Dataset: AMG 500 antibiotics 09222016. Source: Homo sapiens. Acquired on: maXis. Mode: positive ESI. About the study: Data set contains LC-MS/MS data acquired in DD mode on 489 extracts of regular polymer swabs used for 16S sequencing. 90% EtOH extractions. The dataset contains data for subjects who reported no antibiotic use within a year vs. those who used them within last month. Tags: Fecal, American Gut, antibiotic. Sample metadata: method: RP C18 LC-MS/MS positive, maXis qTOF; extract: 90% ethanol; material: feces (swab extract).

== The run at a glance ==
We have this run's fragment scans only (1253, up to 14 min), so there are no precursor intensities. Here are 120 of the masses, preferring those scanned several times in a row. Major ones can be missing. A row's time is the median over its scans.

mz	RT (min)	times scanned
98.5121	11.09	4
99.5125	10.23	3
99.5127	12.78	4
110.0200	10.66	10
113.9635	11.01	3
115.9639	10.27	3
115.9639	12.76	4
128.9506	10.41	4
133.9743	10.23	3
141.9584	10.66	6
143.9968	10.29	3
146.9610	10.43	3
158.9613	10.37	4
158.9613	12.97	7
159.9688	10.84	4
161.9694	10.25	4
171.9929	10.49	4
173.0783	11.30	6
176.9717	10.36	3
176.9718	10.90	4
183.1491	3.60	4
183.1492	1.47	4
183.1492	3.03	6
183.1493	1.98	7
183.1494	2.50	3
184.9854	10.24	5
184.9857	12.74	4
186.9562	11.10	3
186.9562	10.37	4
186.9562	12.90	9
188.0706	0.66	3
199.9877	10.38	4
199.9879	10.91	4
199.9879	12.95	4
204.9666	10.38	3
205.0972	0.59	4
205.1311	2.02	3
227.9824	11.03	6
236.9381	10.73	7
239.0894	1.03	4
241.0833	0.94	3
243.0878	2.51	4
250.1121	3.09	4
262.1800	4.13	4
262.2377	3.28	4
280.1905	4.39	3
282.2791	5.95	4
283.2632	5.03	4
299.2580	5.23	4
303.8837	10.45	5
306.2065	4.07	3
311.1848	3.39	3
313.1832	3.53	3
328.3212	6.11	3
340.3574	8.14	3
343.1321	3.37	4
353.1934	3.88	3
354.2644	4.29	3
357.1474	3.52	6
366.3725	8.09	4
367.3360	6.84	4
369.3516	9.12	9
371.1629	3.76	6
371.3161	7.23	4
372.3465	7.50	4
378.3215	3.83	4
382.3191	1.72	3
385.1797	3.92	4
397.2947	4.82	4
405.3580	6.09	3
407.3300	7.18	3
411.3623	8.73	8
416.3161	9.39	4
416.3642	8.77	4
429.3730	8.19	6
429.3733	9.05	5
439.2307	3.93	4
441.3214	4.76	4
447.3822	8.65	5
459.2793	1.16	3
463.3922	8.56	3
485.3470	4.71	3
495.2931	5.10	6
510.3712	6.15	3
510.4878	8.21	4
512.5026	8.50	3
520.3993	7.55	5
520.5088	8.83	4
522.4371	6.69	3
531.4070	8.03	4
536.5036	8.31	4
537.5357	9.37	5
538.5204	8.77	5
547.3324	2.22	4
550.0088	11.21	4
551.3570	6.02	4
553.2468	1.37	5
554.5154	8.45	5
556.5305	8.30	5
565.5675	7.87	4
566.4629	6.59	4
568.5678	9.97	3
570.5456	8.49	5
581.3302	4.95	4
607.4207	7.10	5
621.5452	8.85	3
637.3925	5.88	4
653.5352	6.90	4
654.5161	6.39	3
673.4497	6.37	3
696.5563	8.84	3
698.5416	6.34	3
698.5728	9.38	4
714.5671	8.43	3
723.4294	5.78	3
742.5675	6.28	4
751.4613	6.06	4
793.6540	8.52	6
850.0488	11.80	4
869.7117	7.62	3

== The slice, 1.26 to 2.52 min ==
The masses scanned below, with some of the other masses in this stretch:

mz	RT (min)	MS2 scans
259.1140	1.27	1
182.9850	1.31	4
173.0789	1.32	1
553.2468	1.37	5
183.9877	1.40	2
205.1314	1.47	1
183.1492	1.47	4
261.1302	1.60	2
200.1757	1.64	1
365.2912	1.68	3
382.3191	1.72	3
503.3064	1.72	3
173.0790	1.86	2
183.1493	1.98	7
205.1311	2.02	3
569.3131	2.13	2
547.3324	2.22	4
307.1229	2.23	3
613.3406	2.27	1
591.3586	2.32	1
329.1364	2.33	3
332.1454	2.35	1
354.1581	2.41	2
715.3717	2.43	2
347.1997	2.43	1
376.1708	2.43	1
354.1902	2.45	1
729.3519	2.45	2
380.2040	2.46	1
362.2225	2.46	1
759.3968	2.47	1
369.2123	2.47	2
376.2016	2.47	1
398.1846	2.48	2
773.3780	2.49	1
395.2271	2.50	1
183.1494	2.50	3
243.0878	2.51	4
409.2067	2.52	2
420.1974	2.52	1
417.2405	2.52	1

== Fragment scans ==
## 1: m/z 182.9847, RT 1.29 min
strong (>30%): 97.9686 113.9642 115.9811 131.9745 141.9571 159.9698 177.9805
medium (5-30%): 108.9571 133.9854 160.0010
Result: Likely inorganic or metal-containing ion.

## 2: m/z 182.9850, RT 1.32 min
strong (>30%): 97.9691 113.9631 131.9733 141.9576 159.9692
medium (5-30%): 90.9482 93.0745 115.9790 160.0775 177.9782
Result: Likely inorganic or metal-containing ion.

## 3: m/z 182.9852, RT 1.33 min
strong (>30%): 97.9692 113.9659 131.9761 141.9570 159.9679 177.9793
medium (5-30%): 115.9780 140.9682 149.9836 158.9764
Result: Likely inorganic or metal-containing ion.

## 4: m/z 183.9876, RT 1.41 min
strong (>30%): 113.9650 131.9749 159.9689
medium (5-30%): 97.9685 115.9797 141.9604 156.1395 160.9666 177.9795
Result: Likely inorganic or metal-containing ion.

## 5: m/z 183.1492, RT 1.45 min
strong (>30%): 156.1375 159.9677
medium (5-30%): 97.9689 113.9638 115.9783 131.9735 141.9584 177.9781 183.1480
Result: C10H19N2O+; most likely C10H18N2O as [M+H]+. No structure assigned. Much of the strong signal is not assigned to this ion.

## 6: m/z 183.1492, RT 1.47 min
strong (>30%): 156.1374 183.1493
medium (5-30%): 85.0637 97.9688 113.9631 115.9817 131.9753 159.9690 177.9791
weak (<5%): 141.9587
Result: C10H19N2O+; most likely C10H18N2O as [M+H]+. No structure assigned.
Peak formulas, by exact mass: 85.0637 = C5H9O+ (loss of C5H10N2); 156.1374 = C9H18NO+ (loss of HCN); 183.1493 = C10H19N2O+ (precursor)

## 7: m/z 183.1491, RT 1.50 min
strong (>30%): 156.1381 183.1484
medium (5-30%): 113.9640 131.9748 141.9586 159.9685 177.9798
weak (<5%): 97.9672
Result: C10H19N2O+; most likely C10H18N2O as [M+H]+. No structure assigned.
Peak formulas, by exact mass: 156.1381 = C9H18NO+ (loss of HCN); 183.1484 = C10H19N2O+ (precursor)

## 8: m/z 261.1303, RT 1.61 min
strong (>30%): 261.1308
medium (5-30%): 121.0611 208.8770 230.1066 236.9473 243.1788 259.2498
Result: Ion formula probably C10H22NaO6+. Another ion of the same compound would help confirm this.

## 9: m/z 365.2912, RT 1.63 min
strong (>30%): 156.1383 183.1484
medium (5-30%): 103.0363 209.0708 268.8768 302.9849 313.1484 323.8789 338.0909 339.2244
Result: Ion formula C20H37N4O2+; adduct and structure open. This scan alone may not settle the call.
Peak formulas, by exact mass: 156.1383 = C9H18NO+; 183.1484 = C10H19N2O+

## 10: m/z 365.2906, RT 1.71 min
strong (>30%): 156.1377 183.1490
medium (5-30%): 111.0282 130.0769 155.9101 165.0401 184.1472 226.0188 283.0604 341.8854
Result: Ion formula probably C20H37N4O2+. Another ion of the same compound would help confirm this.
Peak formulas, by exact mass: 156.1377 = C9H18NO+; 183.1490 = C10H19N2O+

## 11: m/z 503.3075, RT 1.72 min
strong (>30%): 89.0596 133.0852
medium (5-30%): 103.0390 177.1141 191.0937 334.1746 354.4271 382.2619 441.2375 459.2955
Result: Likely undecaethylene glycol, OCCOCCOCCOCCOCCOCCOCCOCCOCCOCCOCCO (C22H46O12, [M+H]+).
Chance of each structure for C22H46O12 [M+H]+: undecaethylene glycol, OCCOCCOCCOCCOCCOCCOCCOCCOCCOCCOCCO 0.83; not listed 0.17
Peak formulas, by exact mass: 89.0596 = C4H9O2+; 103.0390 = C4H7O3+; 133.0852 = C6H13O3+

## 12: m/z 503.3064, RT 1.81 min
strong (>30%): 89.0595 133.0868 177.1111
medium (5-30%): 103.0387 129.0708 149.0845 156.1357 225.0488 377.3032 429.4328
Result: Likely undecaethylene glycol, OCCOCCOCCOCCOCCOCCOCCOCCOCCOCCOCCO (C22H46O12, [M+H]+).

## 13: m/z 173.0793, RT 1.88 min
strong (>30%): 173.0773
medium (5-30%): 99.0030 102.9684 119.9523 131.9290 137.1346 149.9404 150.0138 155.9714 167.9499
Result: Likely inorganic or metal-containing ion. This scan alone may not settle the call.

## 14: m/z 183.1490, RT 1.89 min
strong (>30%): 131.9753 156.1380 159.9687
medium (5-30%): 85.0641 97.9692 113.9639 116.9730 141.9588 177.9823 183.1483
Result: C10H19N2O+; most likely C10H18N2O as [M+H]+. No structure assigned. Much of the strong signal is not assigned to this ion.

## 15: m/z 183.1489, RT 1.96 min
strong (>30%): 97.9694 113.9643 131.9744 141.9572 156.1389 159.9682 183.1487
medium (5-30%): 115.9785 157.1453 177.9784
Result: Ion formula C10H19N2O+; adduct and structure open. This scan alone may not settle the call. Much of the strong signal is not assigned to this ion.

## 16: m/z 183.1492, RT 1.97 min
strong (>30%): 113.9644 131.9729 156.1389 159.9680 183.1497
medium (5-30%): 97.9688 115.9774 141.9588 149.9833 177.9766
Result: Ion formula C10H19N2O+; adduct and structure open. This scan alone may not settle the call. Much of the strong signal is not assigned to this ion.

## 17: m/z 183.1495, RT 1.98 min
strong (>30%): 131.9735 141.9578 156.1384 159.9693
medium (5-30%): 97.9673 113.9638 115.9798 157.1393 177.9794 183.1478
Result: C10H19N2O+; most likely C10H18N2O as [M+H]+. No structure assigned. Much of the strong signal is not assigned to this ion.

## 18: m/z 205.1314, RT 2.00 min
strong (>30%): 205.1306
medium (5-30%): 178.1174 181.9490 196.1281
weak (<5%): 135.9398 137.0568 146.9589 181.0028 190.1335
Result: Appears at about the same time as scan 14, and the two masses fit one molecule, C10H18N2O, as [M+H]+ there and [M+Na]+ here. So this ion is probably C10H18N2NaO+.

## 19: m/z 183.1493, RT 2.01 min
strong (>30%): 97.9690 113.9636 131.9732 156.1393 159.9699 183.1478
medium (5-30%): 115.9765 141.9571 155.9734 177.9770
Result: Ion formula C10H19N2O+; adduct and structure open. This scan alone may not settle the call. Much of the strong signal is not assigned to this ion.

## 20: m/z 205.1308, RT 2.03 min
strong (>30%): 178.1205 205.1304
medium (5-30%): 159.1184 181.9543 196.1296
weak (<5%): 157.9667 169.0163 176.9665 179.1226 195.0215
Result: Appears at about the same time as scan 14, and together they fit one molecule, C10H18N2O, as [M+H]+ there and [M+Na]+ here. That would make the ion C10H18N2NaO+.

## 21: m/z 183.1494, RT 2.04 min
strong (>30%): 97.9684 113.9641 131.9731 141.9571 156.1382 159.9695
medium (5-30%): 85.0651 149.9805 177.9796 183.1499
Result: C10H19N2O+; most likely C10H18N2O as [M+H]+. No structure assigned. Much of the strong signal is not assigned to this ion.

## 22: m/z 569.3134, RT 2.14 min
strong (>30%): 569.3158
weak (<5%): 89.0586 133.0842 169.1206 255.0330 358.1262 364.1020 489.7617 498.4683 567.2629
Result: Ion formula C24H50NaO13+; adduct and structure open. Another ion of the same compound would help confirm this.

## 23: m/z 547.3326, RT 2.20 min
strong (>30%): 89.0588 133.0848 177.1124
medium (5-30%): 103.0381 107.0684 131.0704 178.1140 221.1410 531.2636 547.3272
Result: Likely dodecaethylene glycol, OCCOCCOCCOCCOCCOCCOCCOCCOCCOCCOCCOCCO (C24H50O13, [M+H]+). Likely class: Organooxygen compounds.
Chance of each structure for C24H50O13 [M+H]+: dodecaethylene glycol, OCCOCCOCCOCCOCCOCCOCCOCCOCCOCCOCCOCCO 0.83; OCCOCCOCCOCCOCCOCCCCOCCOCCOCCOCCOCCOO 0.06; not listed 0.11
Peak formulas, by exact mass: 89.0588 = C4H9O2+; 103.0381 = C4H7O3+; 131.0704 = C6H11O3+; 133.0848 = C6H13O3+; 177.1124 = C8H17O4+; 547.3272 = C24H51O13+ (precursor)

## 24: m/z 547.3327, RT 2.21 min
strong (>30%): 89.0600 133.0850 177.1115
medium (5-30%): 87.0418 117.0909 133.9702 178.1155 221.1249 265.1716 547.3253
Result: Likely dodecaethylene glycol, OCCOCCOCCOCCOCCOCCOCCOCCOCCOCCOCCOCCO (C24H50O13, [M+H]+).
Chance of each structure for C24H50O13 [M+H]+: dodecaethylene glycol, OCCOCCOCCOCCOCCOCCOCCOCCOCCOCCOCCOCCO 0.83; OCCOCCOCCOCCOCCOCCCCOCCOCCOCCOCCOCCOO 0.04; not listed 0.13
Peak formulas, by exact mass: 89.0600 = C4H9O2+; 117.0909 = C6H13O2+; 133.0850 = C6H13O3+; 177.1115 = C8H17O4+

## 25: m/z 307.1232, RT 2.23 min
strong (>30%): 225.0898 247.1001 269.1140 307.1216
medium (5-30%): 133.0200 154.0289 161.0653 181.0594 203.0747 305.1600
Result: Losses from the precursor: C6H10O4 to 161.0653.

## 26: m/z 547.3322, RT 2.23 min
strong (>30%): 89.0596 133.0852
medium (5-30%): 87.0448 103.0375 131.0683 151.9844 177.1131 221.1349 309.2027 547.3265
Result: Likely dodecaethylene glycol, OCCOCCOCCOCCOCCOCCOCCOCCOCCOCCOCCOCCO (C24H50O13, [M+H]+). This scan alone may not settle the call.
Chance of each structure for C24H50O13 [M+H]+: dodecaethylene glycol, OCCOCCOCCOCCOCCOCCOCCOCCOCCOCCOCCOCCO 0.77; OCCOCCOCCOCCOCCOCCCCOCCOCCOCCOCCOCCOO 0.04; not listed 0.19
Peak formulas, by exact mass: 87.0448 = C4H7O2+; 89.0596 = C4H9O2+; 133.0852 = C6H13O3+; 547.3265 = C24H51O13+ (precursor)

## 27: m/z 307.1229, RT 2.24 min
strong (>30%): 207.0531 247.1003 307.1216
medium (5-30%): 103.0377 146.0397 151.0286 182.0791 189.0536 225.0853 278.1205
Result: Losses from the precursor: C2H4O2 to 247.1003.

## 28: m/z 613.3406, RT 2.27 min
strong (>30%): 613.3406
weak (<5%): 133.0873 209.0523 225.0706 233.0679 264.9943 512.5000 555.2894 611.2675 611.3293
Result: Ion formula C26H54NaO14+; adduct and structure open. Another ion of the same compound would help confirm this.

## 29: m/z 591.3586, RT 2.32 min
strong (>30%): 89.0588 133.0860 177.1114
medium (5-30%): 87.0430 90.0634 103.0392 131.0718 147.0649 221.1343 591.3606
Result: [M+H]+ of C26H54O14. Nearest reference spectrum HO-PEG13-OH, C(COCCOCCO)OCCOCCOCCOCCOCCOCCOCCOCCOCCOCCO; the fit is partial, so an isomer is as likely.
Peak formulas, by exact mass: 87.0430 = C4H7O2+; 89.0588 = C4H9O2+; 133.0860 = C6H13O3+; 177.1114 = C8H17O4+; 591.3606 = C26H55O14+ (precursor)

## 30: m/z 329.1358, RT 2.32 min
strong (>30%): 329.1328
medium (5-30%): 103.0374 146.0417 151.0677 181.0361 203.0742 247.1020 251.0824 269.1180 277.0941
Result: No annotation.

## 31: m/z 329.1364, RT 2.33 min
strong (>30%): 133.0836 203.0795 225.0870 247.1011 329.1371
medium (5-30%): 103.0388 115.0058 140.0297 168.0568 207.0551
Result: Small ions: 103.0388 C4H7O3+.

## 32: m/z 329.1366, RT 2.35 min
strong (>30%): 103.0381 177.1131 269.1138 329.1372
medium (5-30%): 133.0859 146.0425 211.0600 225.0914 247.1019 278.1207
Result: Losses from the precursor: C2H4O2 to 269.1138. Small ions: 133.0859 C6H13O3+, 103.0381 C4H7O3+. Possible markers: 133.0859 (polyethylene glycol unit).

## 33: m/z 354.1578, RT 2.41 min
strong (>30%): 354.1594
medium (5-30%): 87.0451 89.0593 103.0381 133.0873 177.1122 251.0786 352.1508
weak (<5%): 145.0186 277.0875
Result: Small ions: 103.0381 C4H7O3+, 89.0593 C4H9O2+. Possible markers: 89.0593 (polyethylene glycol unit).

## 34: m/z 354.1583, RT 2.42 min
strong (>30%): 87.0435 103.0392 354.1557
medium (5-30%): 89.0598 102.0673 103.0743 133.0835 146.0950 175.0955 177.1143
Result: Small ions: 103.0392 C4H7O3+, 89.0598 C4H9O2+, 87.0435 C4H7O2+. Possible markers: 89.0598 (polyethylene glycol unit).

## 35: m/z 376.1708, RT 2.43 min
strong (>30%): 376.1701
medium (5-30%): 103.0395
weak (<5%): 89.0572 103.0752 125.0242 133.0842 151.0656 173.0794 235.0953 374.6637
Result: Small ions: 103.0752 C5H11O2+, 103.0395 C4H7O3+.

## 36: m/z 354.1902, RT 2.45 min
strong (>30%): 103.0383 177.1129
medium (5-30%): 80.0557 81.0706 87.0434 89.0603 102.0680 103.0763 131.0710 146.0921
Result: Small ions: 103.0383 C4H7O3+, 89.0603 C4H9O2+, 87.0434 C4H7O2+. Possible markers: 89.0603 (polyethylene glycol unit).

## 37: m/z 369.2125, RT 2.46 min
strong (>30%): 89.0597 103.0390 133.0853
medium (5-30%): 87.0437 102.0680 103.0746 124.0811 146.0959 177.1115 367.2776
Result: Probably not a sample metabolite as such: magnesium adduct ion, MgC15H36NO5Cl+.

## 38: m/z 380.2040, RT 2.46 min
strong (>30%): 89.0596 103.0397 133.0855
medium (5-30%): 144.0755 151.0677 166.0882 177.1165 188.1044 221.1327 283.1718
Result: Probably not a sample metabolite as such: magnesium adduct ion, MgC17H30N3O5+.

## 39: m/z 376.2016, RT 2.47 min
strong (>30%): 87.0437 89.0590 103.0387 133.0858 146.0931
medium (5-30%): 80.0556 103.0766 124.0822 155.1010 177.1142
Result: Probably not a sample metabolite as such: magnesium adduct ion, MgC13H33N2O7Na+.

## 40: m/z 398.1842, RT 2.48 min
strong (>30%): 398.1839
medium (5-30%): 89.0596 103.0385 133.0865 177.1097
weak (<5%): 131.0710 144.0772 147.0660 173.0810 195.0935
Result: Small ions: 103.0385 C4H7O3+, 89.0596 C4H9O2+. Possible markers: 89.0596 (polyethylene glycol unit).

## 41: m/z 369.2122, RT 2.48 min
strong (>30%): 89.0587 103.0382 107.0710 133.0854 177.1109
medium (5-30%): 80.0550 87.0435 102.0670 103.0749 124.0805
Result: Formula candidates: C16H33O9+, score 0.52; C17H29N4O5+, score 0.10. If right, neutral C16H32O9, [M+H]+. Under C16H33O9+: fragments: 177.1109 C8H17O4+, 133.0854 C6H13O3+, 107.0710 C4H11O3+, 103.0749 C5H11O2+, 103.0382 C4H7O3+, 89.0587 C4H9O2+, 87.0435 C4H7O2+.

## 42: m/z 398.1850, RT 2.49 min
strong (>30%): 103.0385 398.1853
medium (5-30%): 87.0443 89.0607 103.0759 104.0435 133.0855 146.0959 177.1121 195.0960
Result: Small ions: 146.0959 C10H12N+, 103.0759 C5H11O2+, 103.0385 C4H7O3+, 87.0443 C4H7O2+.

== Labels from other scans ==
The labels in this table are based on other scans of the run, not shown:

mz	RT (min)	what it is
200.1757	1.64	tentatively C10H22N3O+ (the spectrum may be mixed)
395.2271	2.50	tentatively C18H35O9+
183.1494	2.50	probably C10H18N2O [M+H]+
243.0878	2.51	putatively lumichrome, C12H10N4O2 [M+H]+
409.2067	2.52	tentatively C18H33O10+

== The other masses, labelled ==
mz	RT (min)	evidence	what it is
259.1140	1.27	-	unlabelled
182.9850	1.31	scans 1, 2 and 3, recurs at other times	probably an inorganic or metal-containing ion (perhaps background, or a peak's tail)
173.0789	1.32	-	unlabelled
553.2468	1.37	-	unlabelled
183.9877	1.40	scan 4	probably an inorganic or metal-containing ion
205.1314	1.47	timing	probably [M+Na]+ of the molecule that gives 183.1492 (C10H18N2O)
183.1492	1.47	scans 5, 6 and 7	probably C10H18N2O [M+H]+ (the spectrum may be mixed)
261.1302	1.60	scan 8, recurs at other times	tentatively C10H22NaO6+ (perhaps background, or a peak's tail)
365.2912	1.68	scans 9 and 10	probably C20H37N4O2+
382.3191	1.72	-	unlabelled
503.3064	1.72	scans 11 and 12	likely undecaethylene glycol, C22H46O12 [M+H]+, usually a lab contaminant
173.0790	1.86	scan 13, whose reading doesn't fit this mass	unlabelled
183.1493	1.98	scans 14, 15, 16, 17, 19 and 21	probably C10H18N2O [M+H]+ (the spectrum may be mixed)
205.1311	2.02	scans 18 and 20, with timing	probably [M+Na]+ of the molecule that gives 183.1493 (C10H18N2O)
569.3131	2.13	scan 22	probably C24H50NaO13+
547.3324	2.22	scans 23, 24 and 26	likely dodecaethylene glycol, C24H50O13 [M+H]+, usually a lab contaminant
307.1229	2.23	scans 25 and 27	unlabelled
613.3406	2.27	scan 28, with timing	probably [M+Na]+ of the molecule that gives 591.3586 (tentatively HO-PEG13-OH or an isomer), usually a lab contaminant
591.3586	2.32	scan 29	tentatively HO-PEG13-OH or an isomer, C26H54O14 [M+H]+, usually a lab contaminant
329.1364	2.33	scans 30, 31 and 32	unlabelled
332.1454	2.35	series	likely a PEG-type polymer or detergent, in a series 44.026 Da apart in neutral mass
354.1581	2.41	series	likely a PEG-type polymer or detergent, in a series 44.026 Da apart in neutral mass
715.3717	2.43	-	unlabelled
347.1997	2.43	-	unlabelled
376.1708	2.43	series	likely a PEG-type polymer or detergent, in a series 44.026 Da apart in neutral mass
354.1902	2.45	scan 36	unlabelled
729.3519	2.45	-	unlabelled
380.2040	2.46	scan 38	probably a magnesium adduct ion
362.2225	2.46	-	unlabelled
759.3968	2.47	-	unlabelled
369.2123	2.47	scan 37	probably a magnesium adduct ion
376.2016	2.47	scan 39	probably a magnesium adduct ion
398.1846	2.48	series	likely a PEG-type polymer or detergent, in a series 44.026 Da apart in neutral mass
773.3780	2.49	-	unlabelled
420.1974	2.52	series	likely a PEG-type polymer or detergent, in a series 44.026 Da apart in neutral mass
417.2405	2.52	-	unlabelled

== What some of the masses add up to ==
- At 1.47 min, 2 masses probably come from one molecule, C10H18N2O: 183.1492 [M+H]+ and 205.1314 [M+Na]+.
- At 1.98 min, 2 masses probably come from one molecule, C10H18N2O: 183.1493 [M+H]+ and 205.1311 [M+Na]+.
- At 2.32 min, 2 masses probably come from one molecule, tentatively HO-PEG13-OH or an isomer (C26H54O14), usually a lab contaminant: 591.3586 [M+H]+ and 613.3406 [M+Na]+.